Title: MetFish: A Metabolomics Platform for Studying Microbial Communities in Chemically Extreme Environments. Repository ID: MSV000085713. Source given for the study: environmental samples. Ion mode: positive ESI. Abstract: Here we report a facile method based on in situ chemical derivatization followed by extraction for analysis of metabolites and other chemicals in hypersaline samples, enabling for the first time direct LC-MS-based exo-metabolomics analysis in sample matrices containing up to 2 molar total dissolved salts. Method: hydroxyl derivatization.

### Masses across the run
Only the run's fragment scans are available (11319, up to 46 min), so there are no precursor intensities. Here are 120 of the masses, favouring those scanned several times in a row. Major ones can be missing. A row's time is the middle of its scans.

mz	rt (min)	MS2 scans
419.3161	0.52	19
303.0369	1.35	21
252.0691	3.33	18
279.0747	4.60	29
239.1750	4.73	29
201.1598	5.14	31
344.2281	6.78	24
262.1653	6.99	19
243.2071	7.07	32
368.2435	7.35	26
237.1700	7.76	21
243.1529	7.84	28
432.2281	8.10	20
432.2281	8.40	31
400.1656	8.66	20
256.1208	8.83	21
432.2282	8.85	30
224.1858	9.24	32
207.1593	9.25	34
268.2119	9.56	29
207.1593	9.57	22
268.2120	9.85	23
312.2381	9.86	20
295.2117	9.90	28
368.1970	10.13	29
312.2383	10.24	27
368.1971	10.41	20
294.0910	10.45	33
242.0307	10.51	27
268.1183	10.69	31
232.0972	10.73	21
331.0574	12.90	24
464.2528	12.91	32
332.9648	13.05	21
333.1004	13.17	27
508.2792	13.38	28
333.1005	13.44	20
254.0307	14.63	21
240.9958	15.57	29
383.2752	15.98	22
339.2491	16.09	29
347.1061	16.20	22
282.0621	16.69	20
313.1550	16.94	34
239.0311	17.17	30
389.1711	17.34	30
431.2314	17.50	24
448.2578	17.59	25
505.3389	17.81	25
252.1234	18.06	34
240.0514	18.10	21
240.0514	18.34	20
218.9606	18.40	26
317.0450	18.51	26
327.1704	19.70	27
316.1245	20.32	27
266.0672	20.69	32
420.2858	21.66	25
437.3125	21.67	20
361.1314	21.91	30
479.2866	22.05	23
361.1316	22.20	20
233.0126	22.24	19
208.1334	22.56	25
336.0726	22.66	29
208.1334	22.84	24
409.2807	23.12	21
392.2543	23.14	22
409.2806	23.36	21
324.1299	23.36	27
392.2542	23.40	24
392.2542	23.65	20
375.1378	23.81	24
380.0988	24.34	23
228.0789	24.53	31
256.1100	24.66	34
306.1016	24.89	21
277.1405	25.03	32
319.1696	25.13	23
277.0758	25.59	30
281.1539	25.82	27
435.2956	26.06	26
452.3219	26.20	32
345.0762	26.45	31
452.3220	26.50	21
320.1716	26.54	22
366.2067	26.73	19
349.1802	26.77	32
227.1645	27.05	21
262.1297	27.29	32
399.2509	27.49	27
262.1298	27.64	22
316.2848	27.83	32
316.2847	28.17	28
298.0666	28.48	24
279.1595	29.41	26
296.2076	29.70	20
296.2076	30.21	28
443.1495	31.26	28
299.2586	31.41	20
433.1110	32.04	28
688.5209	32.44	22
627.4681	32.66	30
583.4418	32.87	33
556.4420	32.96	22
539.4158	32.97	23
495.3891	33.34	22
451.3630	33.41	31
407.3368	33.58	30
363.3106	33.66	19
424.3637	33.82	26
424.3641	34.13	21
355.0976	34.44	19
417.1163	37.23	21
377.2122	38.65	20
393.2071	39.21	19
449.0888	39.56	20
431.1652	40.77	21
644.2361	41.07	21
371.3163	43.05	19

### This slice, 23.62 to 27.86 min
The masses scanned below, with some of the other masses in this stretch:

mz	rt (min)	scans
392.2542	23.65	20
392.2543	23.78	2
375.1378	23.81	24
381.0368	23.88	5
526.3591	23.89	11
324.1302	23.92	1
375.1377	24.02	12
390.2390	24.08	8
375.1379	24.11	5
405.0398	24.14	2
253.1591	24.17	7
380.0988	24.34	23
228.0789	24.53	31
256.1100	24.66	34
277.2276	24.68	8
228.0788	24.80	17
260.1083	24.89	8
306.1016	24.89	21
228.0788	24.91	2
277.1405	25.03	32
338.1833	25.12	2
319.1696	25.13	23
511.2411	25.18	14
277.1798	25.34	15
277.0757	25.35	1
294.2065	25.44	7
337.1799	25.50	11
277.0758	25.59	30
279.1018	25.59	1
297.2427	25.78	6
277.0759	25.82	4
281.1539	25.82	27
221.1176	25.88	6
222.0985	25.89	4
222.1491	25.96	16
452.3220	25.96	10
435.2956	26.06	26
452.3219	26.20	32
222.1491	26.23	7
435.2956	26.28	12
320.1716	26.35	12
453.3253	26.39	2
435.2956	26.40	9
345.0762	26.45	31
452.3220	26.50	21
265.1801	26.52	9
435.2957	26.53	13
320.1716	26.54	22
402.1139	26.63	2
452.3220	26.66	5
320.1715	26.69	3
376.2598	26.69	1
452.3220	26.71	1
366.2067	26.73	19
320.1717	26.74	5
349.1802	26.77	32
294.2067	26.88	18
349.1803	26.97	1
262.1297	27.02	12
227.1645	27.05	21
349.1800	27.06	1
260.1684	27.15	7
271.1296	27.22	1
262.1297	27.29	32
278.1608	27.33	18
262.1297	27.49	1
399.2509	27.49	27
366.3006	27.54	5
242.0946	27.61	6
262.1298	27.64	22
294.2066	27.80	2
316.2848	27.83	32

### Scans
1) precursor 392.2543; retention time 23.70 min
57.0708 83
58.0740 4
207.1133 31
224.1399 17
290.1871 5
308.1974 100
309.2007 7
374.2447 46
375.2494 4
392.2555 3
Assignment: Ion C21H34N3O4+, likely [M+H]+ of C21H33N3O4; structure open. Confidence 0.75.
Candidates for C21H33N3O4 [M+H]+, with the chance of each: CC(C)(C)C(=O)Nc1cc(NC(=O)C(C)(C)C)c(O)c(NC(=O)C(C)(C)C)c1 (in silico): 19%; something else: 81%
Peak assignments: m/z 392.2555 precursor; m/z 374.2447 C21H32N3O3+ loss of H2O; m/z 308.1974 C16H26N3O3+ loss of C5H8O; m/z 290.1871 C16H24N3O2+; m/z 224.1399 C11H18N3O2+; m/z 207.1133 C11H15N2O2+; m/z 57.0708 C4H9+

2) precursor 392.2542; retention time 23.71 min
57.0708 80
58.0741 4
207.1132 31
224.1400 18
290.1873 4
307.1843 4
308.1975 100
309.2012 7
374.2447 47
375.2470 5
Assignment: Ion C21H34N3O4+, likely [M+H]+ of C21H33N3O4; structure open. Confidence 0.75.
Candidates for C21H33N3O4 [M+H]+, with the chance of each: CC(C)(C)C(=O)Nc1cc(NC(=O)C(C)(C)C)c(O)c(NC(=O)C(C)(C)C)c1 (in silico): 19%; something else: 81%
Peak assignments: m/z 374.2447 C21H32N3O3+ loss of H2O; m/z 308.1975 C16H26N3O3+ loss of C5H8O; m/z 224.1400 C11H18N3O2+; m/z 207.1132 C11H15N2O2+; m/z 57.0708 C4H9+

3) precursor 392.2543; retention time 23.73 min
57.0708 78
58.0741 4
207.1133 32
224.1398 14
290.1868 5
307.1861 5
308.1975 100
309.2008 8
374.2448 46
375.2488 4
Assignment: Ion C21H34N3O4+, likely [M+H]+ of C21H33N3O4; structure open. Confidence 0.75.
Candidates for C21H33N3O4 [M+H]+, with the chance of each: CC(C)(C)C(=O)Nc1cc(NC(=O)C(C)(C)C)c(O)c(NC(=O)C(C)(C)C)c1 (in silico): 19%; something else: 81%
Peak assignments: m/z 374.2448 C21H32N3O3+ loss of H2O; m/z 308.1975 C16H26N3O3+ loss of C5H8O; m/z 290.1868 C16H24N3O2+; m/z 224.1398 C11H18N3O2+; m/z 207.1133 C11H15N2O2+; m/z 57.0708 C4H9+

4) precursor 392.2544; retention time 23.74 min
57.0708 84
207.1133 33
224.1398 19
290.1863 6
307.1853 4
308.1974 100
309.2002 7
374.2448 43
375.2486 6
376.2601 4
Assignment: Ion C21H34N3O4+, likely [M+H]+ of C21H33N3O4; structure open. Confidence 0.75.
Candidates for C21H33N3O4 [M+H]+, with the chance of each: CC(C)(C)C(=O)Nc1cc(NC(=O)C(C)(C)C)c(O)c(NC(=O)C(C)(C)C)c1 (in silico): 19%; something else: 81%
Peak assignments: m/z 374.2448 C21H32N3O3+ loss of H2O; m/z 308.1974 C16H26N3O3+ loss of C5H8O; m/z 224.1398 C11H18N3O2+; m/z 207.1133 C11H15N2O2+; m/z 57.0708 C4H9+

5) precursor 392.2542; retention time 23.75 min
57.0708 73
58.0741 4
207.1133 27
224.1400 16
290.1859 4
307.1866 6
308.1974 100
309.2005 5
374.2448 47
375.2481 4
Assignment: Ion C21H34N3O4+, likely [M+H]+ of C21H33N3O4; structure open. Confidence 0.75.
Candidates for C21H33N3O4 [M+H]+, with the chance of each: CC(C)(C)C(=O)Nc1cc(NC(=O)C(C)(C)C)c(O)c(NC(=O)C(C)(C)C)c1 (in silico): 19%; something else: 81%
Peak assignments: m/z 374.2448 C21H32N3O3+ loss of H2O; m/z 308.1974 C16H26N3O3+ loss of C5H8O; m/z 224.1400 C11H18N3O2+; m/z 207.1133 C11H15N2O2+; m/z 57.0708 C4H9+

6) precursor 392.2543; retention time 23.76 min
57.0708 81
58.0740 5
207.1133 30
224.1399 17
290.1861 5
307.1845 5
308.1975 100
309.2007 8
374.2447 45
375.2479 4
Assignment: Ion C21H34N3O4+, likely [M+H]+ of C21H33N3O4; structure open. Confidence 0.75.
Candidates for C21H33N3O4 [M+H]+, with the chance of each: CC(C)(C)C(=O)Nc1cc(NC(=O)C(C)(C)C)c(O)c(NC(=O)C(C)(C)C)c1 (in silico): 19%; something else: 81%
Peak assignments: m/z 374.2447 C21H32N3O3+ loss of H2O; m/z 308.1975 C16H26N3O3+ loss of C5H8O; m/z 224.1399 C11H18N3O2+; m/z 207.1133 C11H15N2O2+; m/z 57.0708 C4H9+

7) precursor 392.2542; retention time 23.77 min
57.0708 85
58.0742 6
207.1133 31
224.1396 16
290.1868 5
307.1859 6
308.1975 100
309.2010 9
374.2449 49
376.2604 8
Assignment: Ion C21H34N3O4+, likely [M+H]+ of C21H33N3O4; structure open. Confidence 0.75.
Candidates for C21H33N3O4 [M+H]+, with the chance of each: CC(C)(C)C(=O)Nc1cc(NC(=O)C(C)(C)C)c(O)c(NC(=O)C(C)(C)C)c1 (in silico): 19%; something else: 81%
Peak assignments: m/z 374.2449 C21H32N3O3+ loss of H2O; m/z 308.1975 C16H26N3O3+ loss of C5H8O; m/z 290.1868 C16H24N3O2+; m/z 224.1396 C11H18N3O2+; m/z 207.1133 C11H15N2O2+; m/z 57.0708 C4H9+

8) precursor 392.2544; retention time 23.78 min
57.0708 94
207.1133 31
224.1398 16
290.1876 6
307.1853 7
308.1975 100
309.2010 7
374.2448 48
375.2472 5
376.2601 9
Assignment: Ion C21H34N3O4+, likely [M+H]+ of C21H33N3O4; structure open. Confidence 0.75.
Candidates for C21H33N3O4 [M+H]+, with the chance of each: CC(C)(C)C(=O)Nc1cc(NC(=O)C(C)(C)C)c(O)c(NC(=O)C(C)(C)C)c1 (in silico): 19%; something else: 81%
Peak assignments: m/z 374.2448 C21H32N3O3+ loss of H2O; m/z 308.1975 C16H26N3O3+ loss of C5H8O; m/z 290.1876 C16H24N3O2+; m/z 224.1398 C11H18N3O2+; m/z 207.1133 C11H15N2O2+; m/z 57.0708 C4H9+

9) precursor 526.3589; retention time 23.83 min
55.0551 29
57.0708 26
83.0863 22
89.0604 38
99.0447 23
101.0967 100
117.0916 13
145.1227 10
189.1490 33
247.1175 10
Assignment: Tentatively bis[2-[2-(2-butoxyethoxy)ethoxy]ethyl] pentanedioate, CCCCOCCOCCOCCOC(=O)CCCC(=O)OCCOCCOCCOCCCC or a related isomer (C25H48O10, [M+NH4]+). Confidence 0.50.
Candidates for C25H48O10 [M+NH4]+, with the chance of each: bis[2-[2-(2-butoxyethoxy)ethoxy]ethyl] pentanedioate, CCCCOCCOCCOCCOC(=O)CCCC(=O)OCCOCCOCCOCCCC: 20%; CCCCOCCOCCOCCOC(=O)CCC(CCOCCOCCOCCCC)C(=O)O: 3%; something else: 77%
Peak assignments: m/z 189.1490 C10H21O3+; m/z 145.1227 C8H17O2+; m/z 117.0916 C6H13O2+; m/z 101.0967 C6H13O+; m/z 99.0447 C5H7O2+; m/z 89.0604 C4H9O2+; m/z 83.0863 C6H11+; m/z 57.0708 C4H9+; m/z 55.0551 C4H7+

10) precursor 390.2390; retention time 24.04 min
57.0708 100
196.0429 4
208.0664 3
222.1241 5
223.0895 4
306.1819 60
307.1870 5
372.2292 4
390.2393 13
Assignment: C21H32N3O4+ fits the precursor's mass; [M+H]+ of C21H31N3O4. Structure not assigned.
Peak assignments: m/z 390.2393 precursor; m/z 306.1819 C16H24N3O3+ loss of C5H8O; m/z 222.1241 C11H16N3O2+; m/z 57.0708 C4H9+

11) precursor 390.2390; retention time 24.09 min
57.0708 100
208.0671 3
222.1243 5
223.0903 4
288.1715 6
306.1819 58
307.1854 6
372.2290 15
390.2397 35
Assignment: Formula C21H31N3O4 ([M+H]+), rings plus double bonds: 8. No structure assigned.
Peak assignments: m/z 390.2397 precursor; m/z 372.2290 C21H30N3O3+ loss of H2O; m/z 306.1819 C16H24N3O3+ loss of C5H8O; m/z 288.1715 C16H22N3O2+; m/z 222.1243 C11H16N3O2+; m/z 57.0708 C4H9+

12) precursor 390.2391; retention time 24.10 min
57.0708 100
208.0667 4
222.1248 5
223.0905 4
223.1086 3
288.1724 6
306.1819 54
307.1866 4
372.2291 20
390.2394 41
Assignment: Level 4: C21H31N3O4 | [M+H]+.
Peak assignments: m/z 390.2394 precursor; m/z 372.2291 C21H30N3O3+ loss of H2O; m/z 306.1819 C16H24N3O3+ loss of C5H8O; m/z 288.1724 C16H22N3O2+; m/z 222.1248 C11H16N3O2+; m/z 57.0708 C4H9+

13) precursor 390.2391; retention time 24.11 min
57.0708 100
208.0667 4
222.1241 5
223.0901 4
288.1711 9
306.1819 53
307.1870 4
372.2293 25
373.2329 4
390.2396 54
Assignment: Ion C21H32N3O4+; neutral C21H31N3O4, RDBE 8; structure open.
Peak assignments: m/z 390.2396 precursor; m/z 372.2293 C21H30N3O3+ loss of H2O; m/z 306.1819 C16H24N3O3+ loss of C5H8O; m/z 288.1711 C16H22N3O2+; m/z 222.1241 C11H16N3O2+; m/z 57.0708 C4H9+

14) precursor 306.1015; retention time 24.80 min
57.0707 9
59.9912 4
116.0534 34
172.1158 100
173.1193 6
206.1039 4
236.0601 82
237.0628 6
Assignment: Small ions: 57.0707 C4H9+. Ranked ion formulas (unconfirmed): C12H20NO6S+ 0.42. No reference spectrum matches.

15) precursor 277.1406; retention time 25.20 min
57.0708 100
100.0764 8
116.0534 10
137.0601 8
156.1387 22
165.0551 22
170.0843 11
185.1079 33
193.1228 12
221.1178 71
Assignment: The ion is C12H25N2OS2+. A better scan would help confirm this. Some main peaks are unassigned, so the spectrum may be mixed.

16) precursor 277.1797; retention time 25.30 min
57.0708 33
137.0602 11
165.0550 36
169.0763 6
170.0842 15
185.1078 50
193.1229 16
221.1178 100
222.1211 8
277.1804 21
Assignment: Ion C17H25O3+, likely [M+H]+ of C17H24O3; structure open. Confidence 0.80.
Peak assignments: m/z 277.1804 precursor; m/z 221.1178 C13H17O3+ loss of C4H8; m/z 193.1229 C12H17O2+ loss of C5H8O; m/z 165.0550 C9H9O3+; m/z 137.0602 C8H9O2+; m/z 57.0708 C4H9+

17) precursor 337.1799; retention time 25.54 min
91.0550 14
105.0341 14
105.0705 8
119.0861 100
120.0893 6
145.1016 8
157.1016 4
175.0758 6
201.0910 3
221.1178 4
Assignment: Ion C22H25O3+, likely [M+H]+ of C22H24O3; structure open. Confidence 0.81.
Peak assignments: m/z 175.0758 C11H11O2+; m/z 157.1016 C12H13+; m/z 145.1016 C11H13+; m/z 119.0861 C9H11+; m/z 105.0705 C8H9+; m/z 105.0341 C7H5O+; m/z 91.0550 C7H7+

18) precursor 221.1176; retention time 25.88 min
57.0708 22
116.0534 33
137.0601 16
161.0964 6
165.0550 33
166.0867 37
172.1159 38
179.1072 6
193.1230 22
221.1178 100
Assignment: The ion is C13H17O3+.

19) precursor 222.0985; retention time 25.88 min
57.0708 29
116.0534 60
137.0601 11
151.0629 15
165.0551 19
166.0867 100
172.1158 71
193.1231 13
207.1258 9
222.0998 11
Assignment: Tentative composition C9H20NOS2+. The call may need more than this one scan. Confidence 0.81.
Candidates for C9H19NOS2 [M+H]+, with the chance of each: hydroxy N,N-dibutylcarbamodithioate, CCCCN(CCCC)C(=S)SO: 42%; something else: 58%
Peak assignments: m/z 222.0998 precursor; m/z 172.1158 C9H18NS+ loss of H2OS; m/z 116.0534 C5H10NS+; m/z 57.0708 C4H9+

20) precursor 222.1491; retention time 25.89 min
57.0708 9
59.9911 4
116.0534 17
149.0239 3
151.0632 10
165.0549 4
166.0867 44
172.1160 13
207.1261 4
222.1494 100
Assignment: Tentative composition C13H20NO2+. A better scan would help confirm this. Confidence 0.88.
Peak assignments: m/z 222.1494 precursor; m/z 166.0867 C9H12NO2+ loss of C4H8; m/z 151.0632 C8H9NO2+•; m/z 57.0708 C4H9+

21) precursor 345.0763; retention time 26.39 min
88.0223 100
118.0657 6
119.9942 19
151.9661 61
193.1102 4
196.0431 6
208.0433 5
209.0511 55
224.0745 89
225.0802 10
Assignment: Tentative composition C14H21N2O2S3+. Confidence 0.53.
Peak assignments: m/z 224.0745 C11H14NO2S+; m/z 209.0511 C10H11NO2S+•; m/z 208.0433 C10H10NO2S+; m/z 196.0431 C9H10NO2S+; m/z 119.9942 C3H6NS2+; m/z 118.0657 C8H8N+; m/z 88.0223 C3H6NS+

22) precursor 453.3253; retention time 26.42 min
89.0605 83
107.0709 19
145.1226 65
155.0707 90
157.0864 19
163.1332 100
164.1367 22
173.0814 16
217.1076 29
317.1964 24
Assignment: [M+NH4]+ of C22H42O8; best candidate, uncertain: Bis[2-(2-butoxyethoxy)ethyl] hexandioate, CCCCOCCOCCOC(=O)CCCCC(=O)OCCOCCOCCCC. The selected precursor is its M+1 isotope peak. Confidence 0.67.

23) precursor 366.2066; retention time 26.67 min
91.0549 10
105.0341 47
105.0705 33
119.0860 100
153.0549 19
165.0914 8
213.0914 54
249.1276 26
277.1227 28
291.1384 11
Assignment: Tentative composition C23H28NO3+. Confidence 0.66.
Peak assignments: m/z 291.1384 C20H19O2+ loss of C3H9NO; m/z 277.1227 C19H17O2+ loss of C4H11NO; m/z 213.0914 C14H13O2+; m/z 165.0914 C10H13O2+; m/z 153.0549 C8H9O3+; m/z 119.0860 C9H11+; m/z 105.0705 C8H9+; m/z 105.0341 C7H5O+; m/z 91.0549 C7H7+

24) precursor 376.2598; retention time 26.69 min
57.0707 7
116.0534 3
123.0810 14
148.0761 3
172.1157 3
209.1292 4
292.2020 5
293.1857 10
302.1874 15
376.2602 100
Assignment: Tentatively CC(C)(C)C(=O)Nc1cc(NC(=O)C(C)(C)C)cc(NC(=O)C(C)(C)C)c1 or a related isomer (C21H33N3O3, [M+H]+). Confidence 0.52.
Candidates for C21H33N3O3 [M+H]+, with the chance of each: CC(C)(C)C(=O)Nc1cc(NC(=O)C(C)(C)C)cc(NC(=O)C(C)(C)C)c1: 31%; CC(C)(C)C(=O)Nc1cccc(NC(=O)C(C)(C)C)c1NC(=O)C(C)(C)C: 4%; CC(C)CC(=O)Nc1cc(NC(=O)C(C)(C)C)cc(NC(=O)C(C)(C)C)c1: 4%; N-[3,5-bis(2-methylbutanoylamino)phenyl]-2-methylbutanamide, CCC(C)C(=O)Nc1cc(NC(=O)C(C)CC)cc(NC(=O)C(C)CC)c1: 3%; CC(C)(C)C(=O)Nc1ccc(NC(=O)C(C)(C)C)c(NC(=O)C(C)(C)C)c1: 3%; something else: 55%
Peak assignments: m/z 376.2602 precursor; m/z 302.1874 C17H24N3O2+ loss of C4H10O; m/z 209.1292 C11H17N2O2+; m/z 148.0761 C9H10NO+; m/z 123.0810 C8H11O+; m/z 57.0707 C4H9+

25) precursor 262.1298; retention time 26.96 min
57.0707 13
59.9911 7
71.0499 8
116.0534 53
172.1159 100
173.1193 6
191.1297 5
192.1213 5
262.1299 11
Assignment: Ion C12H24NOS2+, likely [M+H]+ of C12H23NOS2; structure open. Confidence 0.84.
Candidates for C12H23NOS2 [M+H]+, with the chance of each: CCCCN(CCCC)C(=S)SCC(C)=O (in silico): 15%; CCCCN(CCCC)C(=S)SCC1CO1 (in silico): 3%; something else: 82%
Peak assignments: m/z 262.1299 precursor; m/z 172.1159 C9H18NS+ loss of C3H6OS; m/z 116.0534 C5H10NS+; m/z 71.0499 C4H7O+; m/z 59.9911 CH2NS+; m/z 57.0707 C4H9+

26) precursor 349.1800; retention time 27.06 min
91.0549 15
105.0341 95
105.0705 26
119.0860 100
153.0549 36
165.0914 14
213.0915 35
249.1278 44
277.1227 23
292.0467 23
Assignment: Ranked ion formulas (unconfirmed): C23H25O3+ 0.89. If C23H25O3+: fragment formulas: 277.1227 C19H17O2+, 249.1278 C18H17O+, 213.0915 C14H13O2+, 165.0914 C10H13O2+, 153.0549 C8H9O3+, 119.0860 C9H11+, 105.0705 C8H9+, 105.0341 C7H5O+, 91.0549 C7H7+. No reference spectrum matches.

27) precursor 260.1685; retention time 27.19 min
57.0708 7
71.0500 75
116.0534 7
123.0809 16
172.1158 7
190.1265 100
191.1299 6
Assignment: Ranked ion formulas (unconfirmed): C13H26NO2S+ 0.83. Top candidate: [M+H]+ of C13H25NO2S. If C13H26NO2S+: fragments: 190.1265 C9H20NOS+, 172.1158 C9H18NS+, 123.0809 C8H11O+, 116.0534 C5H10NS+, 71.0500 C4H7O+, 57.0708 C4H9+. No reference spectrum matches.

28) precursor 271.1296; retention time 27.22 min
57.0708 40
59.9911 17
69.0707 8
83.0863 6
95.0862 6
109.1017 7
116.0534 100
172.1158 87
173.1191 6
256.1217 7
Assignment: Small ions: 109.1017 C8H13+, 95.0862 C7H11+, 83.0863 C6H11+, 69.0707 C5H9+, 57.0708 C4H9+. Ranked ion formulas (unconfirmed): C13H23N2S2+ 0.16. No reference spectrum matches.

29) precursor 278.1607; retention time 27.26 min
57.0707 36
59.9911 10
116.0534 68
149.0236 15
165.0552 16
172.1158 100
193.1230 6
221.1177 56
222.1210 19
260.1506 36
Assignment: Ion C13H28NOS2+, likely [M+H]+ of C13H27NOS2; structure open. Confidence 0.89.
Peak assignments: m/z 260.1506 C13H26NS2+ loss of H2O; m/z 172.1158 C9H18NS+; m/z 116.0534 C5H10NS+; m/z 59.9911 CH2NS+; m/z 57.0707 C4H9+

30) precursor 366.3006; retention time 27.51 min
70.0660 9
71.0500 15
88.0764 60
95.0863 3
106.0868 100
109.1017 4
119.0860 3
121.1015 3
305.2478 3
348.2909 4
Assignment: Tentatively the lipid FA 18:3 amide of diethanolamine (C22H39NO3, [M+H]+). Confidence 0.63.
Peak assignments: m/z 348.2909 C22H38NO2+ loss of H2O; m/z 106.0868 C4H12NO2+; m/z 88.0764 C4H10NO+; m/z 71.0500 C4H7O+; m/z 70.0660 C4H8N+

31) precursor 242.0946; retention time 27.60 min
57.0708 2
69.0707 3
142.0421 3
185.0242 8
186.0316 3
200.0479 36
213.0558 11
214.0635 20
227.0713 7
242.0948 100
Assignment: Losses from the precursor: C2H4 to 214.0635, C3H6 to 200.0479. Ranked ion formulas (unconfirmed): C12H17ClNO2+ 0.50. Top candidate: [M+H]+ of C12H16ClNO2. If C12H17ClNO2+: assigned product ions: 214.0635 C10H13ClNO2+, 200.0479 C9H11ClNO2+, 142.0421 C7H9ClN+, 69.0707 C5H9+, 57.0708 C4H9+. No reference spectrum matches.

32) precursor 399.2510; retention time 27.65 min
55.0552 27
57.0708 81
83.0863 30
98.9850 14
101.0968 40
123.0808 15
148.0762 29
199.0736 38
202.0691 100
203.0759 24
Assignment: The ion is C18H40O7P+. Confidence 1.00. Likely class: Organic phosphoric acids and derivatives.
Peak assignments: m/z 199.0736 C6H16O5P+; m/z 123.0808 C8H11O+; m/z 101.0968 C6H13O+; m/z 98.9850 H4O4P+; m/z 83.0863 C6H11+; m/z 57.0708 C4H9+; m/z 55.0552 C4H7+

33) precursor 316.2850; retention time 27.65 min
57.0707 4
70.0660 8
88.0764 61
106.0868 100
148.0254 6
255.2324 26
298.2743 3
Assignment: Ion C18H38NO3+, likely [M+H]+ of C18H37NO3; structure open. Confidence 0.99. Likely class: Fatty Acyls.
Peak assignments: m/z 255.2324 C16H31O2+ loss of C2H7NO; m/z 106.0868 C4H12NO2+; m/z 88.0764 C4H10NO+; m/z 70.0660 C4H8N+

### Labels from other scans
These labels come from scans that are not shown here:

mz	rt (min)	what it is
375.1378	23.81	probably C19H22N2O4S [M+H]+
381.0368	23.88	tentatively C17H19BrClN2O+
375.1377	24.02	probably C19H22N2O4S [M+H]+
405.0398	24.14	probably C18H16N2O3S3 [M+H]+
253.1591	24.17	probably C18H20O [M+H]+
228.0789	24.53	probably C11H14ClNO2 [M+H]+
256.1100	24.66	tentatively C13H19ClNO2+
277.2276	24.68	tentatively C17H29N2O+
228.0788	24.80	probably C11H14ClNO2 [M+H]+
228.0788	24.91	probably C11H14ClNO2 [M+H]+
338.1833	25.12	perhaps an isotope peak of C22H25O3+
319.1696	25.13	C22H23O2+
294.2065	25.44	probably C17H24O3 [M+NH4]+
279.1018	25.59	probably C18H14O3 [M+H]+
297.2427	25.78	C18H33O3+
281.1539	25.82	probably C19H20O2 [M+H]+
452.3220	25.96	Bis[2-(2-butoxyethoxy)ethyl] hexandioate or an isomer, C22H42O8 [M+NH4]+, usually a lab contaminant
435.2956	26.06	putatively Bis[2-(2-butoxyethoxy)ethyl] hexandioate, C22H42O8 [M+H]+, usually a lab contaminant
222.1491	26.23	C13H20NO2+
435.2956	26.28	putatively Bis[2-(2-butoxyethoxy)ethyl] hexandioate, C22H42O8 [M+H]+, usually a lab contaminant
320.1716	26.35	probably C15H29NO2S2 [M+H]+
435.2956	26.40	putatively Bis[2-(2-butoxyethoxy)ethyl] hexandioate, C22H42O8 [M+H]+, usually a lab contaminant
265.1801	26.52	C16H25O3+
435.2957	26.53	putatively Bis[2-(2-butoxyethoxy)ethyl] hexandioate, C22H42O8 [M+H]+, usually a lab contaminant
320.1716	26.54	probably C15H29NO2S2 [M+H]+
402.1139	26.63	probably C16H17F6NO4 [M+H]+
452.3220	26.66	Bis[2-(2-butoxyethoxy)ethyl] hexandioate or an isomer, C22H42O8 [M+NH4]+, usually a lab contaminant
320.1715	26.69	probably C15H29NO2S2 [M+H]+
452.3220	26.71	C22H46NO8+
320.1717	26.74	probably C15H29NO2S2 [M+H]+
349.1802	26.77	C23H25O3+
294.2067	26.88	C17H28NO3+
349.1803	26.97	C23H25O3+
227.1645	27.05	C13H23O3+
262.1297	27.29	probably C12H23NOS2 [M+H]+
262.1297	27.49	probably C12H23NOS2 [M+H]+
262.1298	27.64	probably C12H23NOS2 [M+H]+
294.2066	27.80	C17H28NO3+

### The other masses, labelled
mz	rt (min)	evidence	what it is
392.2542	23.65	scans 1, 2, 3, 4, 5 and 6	probably C21H33N3O4 [M+H]+
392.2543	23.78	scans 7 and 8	probably C21H33N3O4 [M+H]+
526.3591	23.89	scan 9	tentatively bis[2-[2-(2-butoxyethoxy)ethoxy]ethyl] pentanedioate or an isomer, C25H48O10 [M+NH4]+, usually a lab contaminant
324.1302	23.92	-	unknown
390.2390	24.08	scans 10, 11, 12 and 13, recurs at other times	probably C21H31N3O4 [M+H]+ (perhaps background, or a peak's tail)
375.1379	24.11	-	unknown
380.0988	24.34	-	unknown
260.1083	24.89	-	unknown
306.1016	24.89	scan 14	unknown
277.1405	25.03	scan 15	probably C12H25N2OS2+ (the spectrum may be mixed)
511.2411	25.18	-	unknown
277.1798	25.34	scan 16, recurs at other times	probably C17H24O3 [M+H]+ (perhaps background, or a peak's tail)
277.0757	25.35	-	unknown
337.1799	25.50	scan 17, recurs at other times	probably C22H24O3 [M+H]+ (perhaps background, or a peak's tail)
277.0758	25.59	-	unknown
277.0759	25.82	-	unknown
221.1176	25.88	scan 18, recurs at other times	probably C13H17O3+ (perhaps background, or a peak's tail)
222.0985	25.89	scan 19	tentatively C9H20NOS2+
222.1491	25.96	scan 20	tentatively C13H20NO2+
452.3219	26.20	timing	probably [M+NH4]+ of the molecule that gives 435.2956 (putatively Bis[2-(2-butoxyethoxy)ethyl] hexandioate), usually a lab contaminant
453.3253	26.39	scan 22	perhaps an isotope peak of C22H46NO8+
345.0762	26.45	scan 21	tentatively C14H21N2O2S3+
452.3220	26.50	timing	probably [M+NH4]+ of the molecule that gives 435.2957 (putatively Bis[2-(2-butoxyethoxy)ethyl] hexandioate), usually a lab contaminant
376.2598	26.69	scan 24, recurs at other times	tentatively CC(C)(C)C(=O)Nc1cc(NC(=O)C(C)(C)C)cc(NC(=O)C(C)(C)C)c1 or an isomer, C21H33N3O3 [M+H]+, usually a lab contaminant (perhaps background, or a peak's tail)
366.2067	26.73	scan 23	tentatively C23H28NO3+
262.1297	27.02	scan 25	probably C12H23NOS2 [M+H]+
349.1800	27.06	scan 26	unknown
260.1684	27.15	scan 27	unknown
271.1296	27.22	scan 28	unknown
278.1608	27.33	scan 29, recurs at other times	probably C13H27NOS2 [M+H]+ (perhaps background, or a peak's tail)
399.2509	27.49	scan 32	C18H40O7P+
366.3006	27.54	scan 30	tentatively FA 18:3 amide of diethanolamine, C22H39NO3 [M+H]+
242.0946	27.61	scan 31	unknown
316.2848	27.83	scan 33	probably C18H37NO3 [M+H]+

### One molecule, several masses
- At 26.28 min, 2 masses probably come from one molecule, putatively Bis[2-(2-butoxyethoxy)ethyl] hexandioate (C22H42O8), usually a lab contaminant: 435.2956 [M+H]+ and 452.3219 [M+NH4]+.
- At 26.53 min, 2 masses probably come from one molecule, putatively Bis[2-(2-butoxyethoxy)ethyl] hexandioate (C22H42O8), usually a lab contaminant: 435.2957 [M+H]+ and 452.3220 [M+NH4]+.